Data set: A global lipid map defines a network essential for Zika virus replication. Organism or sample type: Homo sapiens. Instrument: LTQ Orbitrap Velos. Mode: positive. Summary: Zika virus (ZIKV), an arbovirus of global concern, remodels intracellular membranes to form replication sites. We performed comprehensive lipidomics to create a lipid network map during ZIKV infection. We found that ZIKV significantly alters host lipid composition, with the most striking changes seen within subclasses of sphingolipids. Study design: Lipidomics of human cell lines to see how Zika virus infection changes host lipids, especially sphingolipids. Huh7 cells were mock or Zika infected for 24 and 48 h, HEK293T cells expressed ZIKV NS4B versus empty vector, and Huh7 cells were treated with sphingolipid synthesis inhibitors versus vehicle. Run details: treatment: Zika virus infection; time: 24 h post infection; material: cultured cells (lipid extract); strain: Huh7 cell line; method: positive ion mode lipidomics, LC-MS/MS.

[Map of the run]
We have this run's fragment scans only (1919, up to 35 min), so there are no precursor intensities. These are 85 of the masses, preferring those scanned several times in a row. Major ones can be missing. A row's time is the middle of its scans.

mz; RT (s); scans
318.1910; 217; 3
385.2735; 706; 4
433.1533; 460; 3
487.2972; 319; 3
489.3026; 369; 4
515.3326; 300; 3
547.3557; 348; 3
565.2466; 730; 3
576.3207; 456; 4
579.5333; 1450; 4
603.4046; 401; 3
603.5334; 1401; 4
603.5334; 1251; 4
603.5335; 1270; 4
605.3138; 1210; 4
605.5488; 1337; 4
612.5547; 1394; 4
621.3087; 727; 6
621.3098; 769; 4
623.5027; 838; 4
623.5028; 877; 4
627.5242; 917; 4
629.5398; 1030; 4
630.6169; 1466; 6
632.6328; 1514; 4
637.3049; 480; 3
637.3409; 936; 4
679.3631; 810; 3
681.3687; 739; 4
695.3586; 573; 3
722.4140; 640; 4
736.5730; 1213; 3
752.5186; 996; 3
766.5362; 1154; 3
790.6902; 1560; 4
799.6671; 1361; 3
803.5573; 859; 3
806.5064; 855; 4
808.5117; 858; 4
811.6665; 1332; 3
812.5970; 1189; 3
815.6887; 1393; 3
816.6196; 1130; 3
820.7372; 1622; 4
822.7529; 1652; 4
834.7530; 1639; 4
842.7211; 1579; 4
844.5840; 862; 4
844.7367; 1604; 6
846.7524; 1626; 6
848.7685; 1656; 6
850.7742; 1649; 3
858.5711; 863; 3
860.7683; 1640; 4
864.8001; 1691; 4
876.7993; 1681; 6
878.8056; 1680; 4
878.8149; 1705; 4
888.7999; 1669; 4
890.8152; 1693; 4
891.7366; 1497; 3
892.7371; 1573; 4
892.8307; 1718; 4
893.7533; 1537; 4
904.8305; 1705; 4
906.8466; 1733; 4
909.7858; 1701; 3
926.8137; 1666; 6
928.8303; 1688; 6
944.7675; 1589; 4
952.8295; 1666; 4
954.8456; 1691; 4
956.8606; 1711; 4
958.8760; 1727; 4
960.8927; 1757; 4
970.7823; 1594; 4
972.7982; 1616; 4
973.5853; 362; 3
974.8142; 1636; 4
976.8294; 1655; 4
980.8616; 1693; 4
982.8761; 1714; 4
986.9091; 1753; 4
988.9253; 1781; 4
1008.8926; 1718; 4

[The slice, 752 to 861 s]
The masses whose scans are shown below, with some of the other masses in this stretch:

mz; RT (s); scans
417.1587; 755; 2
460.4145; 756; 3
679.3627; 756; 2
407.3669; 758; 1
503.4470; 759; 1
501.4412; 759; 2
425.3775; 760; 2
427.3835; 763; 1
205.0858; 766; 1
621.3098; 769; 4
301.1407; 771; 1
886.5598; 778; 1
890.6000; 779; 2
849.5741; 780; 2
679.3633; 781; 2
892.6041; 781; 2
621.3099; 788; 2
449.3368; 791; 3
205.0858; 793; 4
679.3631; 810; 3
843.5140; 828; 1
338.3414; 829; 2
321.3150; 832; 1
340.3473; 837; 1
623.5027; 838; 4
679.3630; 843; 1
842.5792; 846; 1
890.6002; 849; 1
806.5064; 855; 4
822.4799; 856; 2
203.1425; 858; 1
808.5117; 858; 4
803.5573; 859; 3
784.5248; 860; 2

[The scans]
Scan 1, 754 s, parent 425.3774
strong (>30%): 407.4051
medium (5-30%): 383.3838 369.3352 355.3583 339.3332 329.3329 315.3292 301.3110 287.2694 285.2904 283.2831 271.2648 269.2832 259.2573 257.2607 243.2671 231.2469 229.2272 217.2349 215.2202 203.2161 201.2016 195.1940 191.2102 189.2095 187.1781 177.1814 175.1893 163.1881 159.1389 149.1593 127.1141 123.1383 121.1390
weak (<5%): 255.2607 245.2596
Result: Ion formula probably C30H49O+. A better scan would help confirm this. Much of the strong signal is not assigned to this ion.

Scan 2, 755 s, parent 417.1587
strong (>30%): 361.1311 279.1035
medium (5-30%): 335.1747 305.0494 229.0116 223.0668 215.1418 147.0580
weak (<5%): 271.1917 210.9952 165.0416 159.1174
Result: Tentatively CC(C)(C)c1ccc(OP2OCC3(COP(O)OC3)CO2)c(C(C)(C)C)c1 (C19H30O6P2, [M+H]+). A better scan would help confirm this.
Possible structures for C19H30O6P2 [M+H]+ (probability):
- CC(C)(C)c1ccc(OP2OCC3(COP(O)OC3)CO2)c(C(C)(C)C)c1 53%
- something else 47%
Fragment ions:
- m/z 361.1311 C16H27O5P2+ (loss of C3H4O)

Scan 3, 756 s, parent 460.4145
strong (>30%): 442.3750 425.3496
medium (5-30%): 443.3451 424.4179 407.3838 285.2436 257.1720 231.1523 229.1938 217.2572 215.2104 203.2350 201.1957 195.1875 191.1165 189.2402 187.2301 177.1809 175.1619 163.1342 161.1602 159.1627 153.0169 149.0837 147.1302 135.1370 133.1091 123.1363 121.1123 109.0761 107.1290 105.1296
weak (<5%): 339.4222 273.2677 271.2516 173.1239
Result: Ion formula probably C30H54NO2+. A better scan would help confirm this. Much of the strong signal is not assigned to this ion.

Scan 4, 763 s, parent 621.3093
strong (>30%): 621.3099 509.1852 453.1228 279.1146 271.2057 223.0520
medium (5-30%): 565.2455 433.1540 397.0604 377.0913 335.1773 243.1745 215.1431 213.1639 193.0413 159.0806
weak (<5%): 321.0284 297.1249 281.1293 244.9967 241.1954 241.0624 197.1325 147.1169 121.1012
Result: C33H51O7P2+; most likely C33H50O7P2 as [M+H]+. No structure assigned.
Fragment ions:
- m/z 621.3099 C33H51O7P2+ (precursor)
- m/z 565.2455 C29H43O7P2+ (loss of C4H8)
- m/z 509.1852 C25H35O7P2+
- m/z 453.1228 C21H27O7P2+
- m/z 433.1540 C19H31O7P2+
- m/z 397.0604 C17H19O7P2+
- m/z 377.0913 C15H23O7P2+
- m/z 335.1773 C19H28O3P+
- m/z 297.1249 C15H22O4P+
- m/z 279.1146 C15H20O3P+
- m/z 271.2057 C19H27O+
- m/z 243.1745 C17H23O+
- m/z 241.1954 C18H25+
- m/z 241.0624 C11H14O4P+
- m/z 223.0520 C11H12O3P+
- m/z 215.1431 C15H19O+
- m/z 213.1639 C16H21+
- m/z 159.0806 C11H11O+
- m/z 147.1169 C11H15+

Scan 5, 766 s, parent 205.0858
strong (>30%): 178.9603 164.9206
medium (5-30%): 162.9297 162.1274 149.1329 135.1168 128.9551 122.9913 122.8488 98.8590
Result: No confident formula. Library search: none.

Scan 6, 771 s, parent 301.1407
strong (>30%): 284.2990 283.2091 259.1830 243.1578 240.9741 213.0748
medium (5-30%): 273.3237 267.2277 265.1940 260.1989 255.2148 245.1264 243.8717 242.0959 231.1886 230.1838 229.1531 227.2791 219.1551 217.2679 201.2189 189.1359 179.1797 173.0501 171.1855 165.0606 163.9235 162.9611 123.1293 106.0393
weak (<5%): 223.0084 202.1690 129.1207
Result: Ion formula probably C16H22NaO4+. A better scan would help confirm this. Much of the strong signal is not assigned to this ion.

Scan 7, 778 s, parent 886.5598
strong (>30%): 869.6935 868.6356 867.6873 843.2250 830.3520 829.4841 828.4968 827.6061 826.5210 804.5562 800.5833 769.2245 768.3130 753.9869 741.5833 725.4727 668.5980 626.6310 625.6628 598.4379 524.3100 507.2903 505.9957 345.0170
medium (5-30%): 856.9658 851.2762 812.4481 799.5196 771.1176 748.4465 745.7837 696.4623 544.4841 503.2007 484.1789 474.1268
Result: Ion formula probably C50H81NO10P+. Another ion of the same compound would help confirm this.

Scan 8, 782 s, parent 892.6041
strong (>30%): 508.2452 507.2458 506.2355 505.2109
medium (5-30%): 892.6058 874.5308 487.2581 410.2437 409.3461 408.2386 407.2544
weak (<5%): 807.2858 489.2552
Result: Ion formula probably C50H87NO10P+.

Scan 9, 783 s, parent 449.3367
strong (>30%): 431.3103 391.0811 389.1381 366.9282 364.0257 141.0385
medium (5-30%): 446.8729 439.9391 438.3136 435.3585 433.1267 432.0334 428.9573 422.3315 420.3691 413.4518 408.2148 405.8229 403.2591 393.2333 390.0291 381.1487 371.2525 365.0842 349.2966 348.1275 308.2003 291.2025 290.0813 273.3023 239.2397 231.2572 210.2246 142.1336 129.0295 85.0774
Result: Ion formula probably C26H45N2O4+. A better scan would help confirm this. Much of the strong signal is not assigned to this ion.

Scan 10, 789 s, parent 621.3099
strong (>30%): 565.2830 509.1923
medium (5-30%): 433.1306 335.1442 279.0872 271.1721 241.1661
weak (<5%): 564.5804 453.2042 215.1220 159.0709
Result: C33H51O7P2+; most likely C33H50O7P2 as [M+H]+. No structure assigned. A better scan would help confirm this.
Possible structures for C33H50O7P2 [M+H]+ (probability):
- CC(C)(C)c1ccc(OP2OCC3(CO2)COP(=O)(Oc2ccc(C(C)(C)C)cc2C(C)(C)C)OC3)c(C(C)(C)C)c1 29%
- CC(C)(C)c1ccc(OP2(=O)OCC3(CO2)COP(=O)(c2ccc(C(C)(C)C)cc2C(C)(C)C)OC3)c(C(C)(C)C)c1 (in silico) 3%
- something else 68%
Fragment ions:
- m/z 565.2830 C30H47O6P2+ (loss of C3H4O)

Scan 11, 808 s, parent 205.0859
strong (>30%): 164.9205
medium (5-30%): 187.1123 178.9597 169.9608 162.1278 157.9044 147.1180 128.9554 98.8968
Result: Reads as inorganic or metal-containing ion. A better scan would help confirm this.

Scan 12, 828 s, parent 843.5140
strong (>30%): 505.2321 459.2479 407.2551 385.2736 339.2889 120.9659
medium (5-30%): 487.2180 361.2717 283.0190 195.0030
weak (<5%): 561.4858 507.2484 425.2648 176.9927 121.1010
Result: Ion formula probably C46H77NaO10P+.
Fragment ions:
- m/z 505.2321 C25H39NaO7P+
- m/z 459.2479 C21H41NaO7P+
- m/z 385.2736 C25H37O3+
- m/z 361.2717 C21H38NaO3+
- m/z 339.2889 C21H39O3+
- m/z 283.0190 C6H13NaO9P+
- m/z 195.0030 C3H9NaO6P+

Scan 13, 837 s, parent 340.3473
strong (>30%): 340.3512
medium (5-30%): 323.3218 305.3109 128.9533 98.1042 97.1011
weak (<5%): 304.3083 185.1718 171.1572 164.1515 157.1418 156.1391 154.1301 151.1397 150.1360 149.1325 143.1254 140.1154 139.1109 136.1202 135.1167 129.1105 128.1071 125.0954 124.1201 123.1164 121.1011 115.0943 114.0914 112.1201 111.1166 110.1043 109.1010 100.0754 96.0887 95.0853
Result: Ion formula probably C22H44NO+. The selected precursor is its M+2 isotope peak.

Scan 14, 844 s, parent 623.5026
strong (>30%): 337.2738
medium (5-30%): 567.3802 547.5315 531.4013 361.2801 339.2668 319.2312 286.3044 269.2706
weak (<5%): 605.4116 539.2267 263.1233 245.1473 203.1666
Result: Ion formula probably C41H67O4+.
Fragment ions:
- m/z 339.2668 C24H35O+
- m/z 337.2738 C21H37O3+

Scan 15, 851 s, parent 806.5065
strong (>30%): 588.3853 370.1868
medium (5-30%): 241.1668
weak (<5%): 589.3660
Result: C48H69N3NaO6+; most likely C48H69N3O6 as [M+Na]+. No structure assigned. A better scan would help confirm this.
Fragment ions:
- m/z 588.3853 C41H50NO2+
- m/z 370.1868 C19H27N2NaO4+•
- m/z 241.1668 C14H22N2Na+

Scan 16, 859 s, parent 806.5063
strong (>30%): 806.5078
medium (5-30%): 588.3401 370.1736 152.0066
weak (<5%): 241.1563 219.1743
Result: Tentatively CC(C)Cc1cc(Cn2c(=O)n(Cc3cc(CC(C)C)c(O)c(C(C)(C)C)c3)c(=O)n(Cc3cc(CC(C)C)c(O)c(C(C)(C)C)c3)c2=O)cc(C(C)(C)C)c1O or a related isomer (C48H69N3O6, [M+Na]+).
Fragment ions:
- m/z 806.5078 C48H69N3NaO6+ (precursor)
- m/z 588.3401 C33H47N3NaO5+
- m/z 370.1736 C18H25N3NaO4+
- m/z 241.1563 C15H22NaO+
- m/z 219.1743 C15H23O+
- m/z 152.0066 C3H3N3NaO3+

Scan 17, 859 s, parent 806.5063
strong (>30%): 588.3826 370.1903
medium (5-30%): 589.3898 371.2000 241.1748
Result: C48H69N3NaO6+; most likely C48H69N3O6 as [M+Na]+. No structure assigned. A better scan would help confirm this.
Fragment ions:
- m/z 589.3898 C38H53O5+
- m/z 371.2000 C26H27O2+
- m/z 370.1903 C24H24N3O+

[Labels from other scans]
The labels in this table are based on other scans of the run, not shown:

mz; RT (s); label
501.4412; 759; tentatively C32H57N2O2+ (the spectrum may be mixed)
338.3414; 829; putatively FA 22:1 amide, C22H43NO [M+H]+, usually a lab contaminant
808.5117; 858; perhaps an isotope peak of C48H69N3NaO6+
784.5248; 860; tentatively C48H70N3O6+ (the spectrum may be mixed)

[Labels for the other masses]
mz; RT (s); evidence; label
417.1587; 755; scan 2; tentatively CC(C)(C)c1ccc(OP2OCC3(COP(O)OC3)CO2)c(C(C)(C)C)c1, C19H30O6P2 [M+H]+, usually a lab contaminant
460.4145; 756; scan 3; tentatively C30H54NO2+ (the spectrum may be mixed)
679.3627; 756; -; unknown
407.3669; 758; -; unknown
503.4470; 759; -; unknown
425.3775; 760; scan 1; tentatively C30H49O+ (the spectrum may be mixed)
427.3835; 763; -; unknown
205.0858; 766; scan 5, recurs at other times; unknown (perhaps background, or a peak's tail)
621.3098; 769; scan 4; probably C33H50O7P2 [M+H]+
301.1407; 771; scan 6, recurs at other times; tentatively C16H22NaO4+ (the spectrum may be mixed) (perhaps background, or a peak's tail)
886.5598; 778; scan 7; tentatively C50H81NO10P+
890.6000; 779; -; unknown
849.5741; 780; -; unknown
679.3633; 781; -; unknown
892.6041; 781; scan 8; tentatively C50H87NO10P+
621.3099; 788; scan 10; probably C33H50O7P2 [M+H]+
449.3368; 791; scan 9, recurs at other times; tentatively C26H45N2O4+ (the spectrum may be mixed) (perhaps background, or a peak's tail)
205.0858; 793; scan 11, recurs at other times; probably an inorganic or metal-containing ion (perhaps background, or a peak's tail)
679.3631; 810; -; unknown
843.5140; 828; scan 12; tentatively C46H77NaO10P+
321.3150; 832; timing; probably [M+H-NH3]+ of the molecule that gives 338.3414 (putatively FA 22:1 amide), usually a lab contaminant
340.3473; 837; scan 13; perhaps an isotope peak of C22H44NO+
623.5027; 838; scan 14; tentatively C41H67O4+
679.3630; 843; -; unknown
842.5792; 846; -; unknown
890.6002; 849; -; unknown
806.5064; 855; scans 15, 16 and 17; tentatively CC(C)Cc1cc(Cn2c(=O)n(Cc3cc(CC(C)C)c(O)c(C(C)(C)C)c3)c(=O)n(Cc3cc(CC(C)C)c(O)c(C(C)(C)C)c3)c2=O)cc(C(C)(C)C)c1O or an isomer, C48H69N3O6 [M+Na]+, usually a lab contaminant
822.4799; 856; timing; probably [M+K]+ of the molecule that gives 806.5064 (C48H69N3O6), usually a lab contaminant
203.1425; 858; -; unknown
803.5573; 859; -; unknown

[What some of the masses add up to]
- At 829 s, 2 masses probably come from one molecule, putatively FA 22:1 amide (C22H43NO), usually a lab contaminant: 338.3414 [M+H]+ and 321.3150 [M+H-NH3]+.
- At 855 s, 2 masses probably come from one molecule, tentatively CC(C)Cc1cc(Cn2c(=O)n(Cc3cc(CC(C)C)c(O)c(C(C)(C)C)c3)c(=O)n(Cc3cc(CC(C)C)c(O)c(C(C)(C)C)c3)c2=O)cc(C(C)(C)C)c1O or an isomer (C48H69N3O6), usually a lab contaminant: 806.5064 [M+Na]+ and 822.4799 [M+K]+.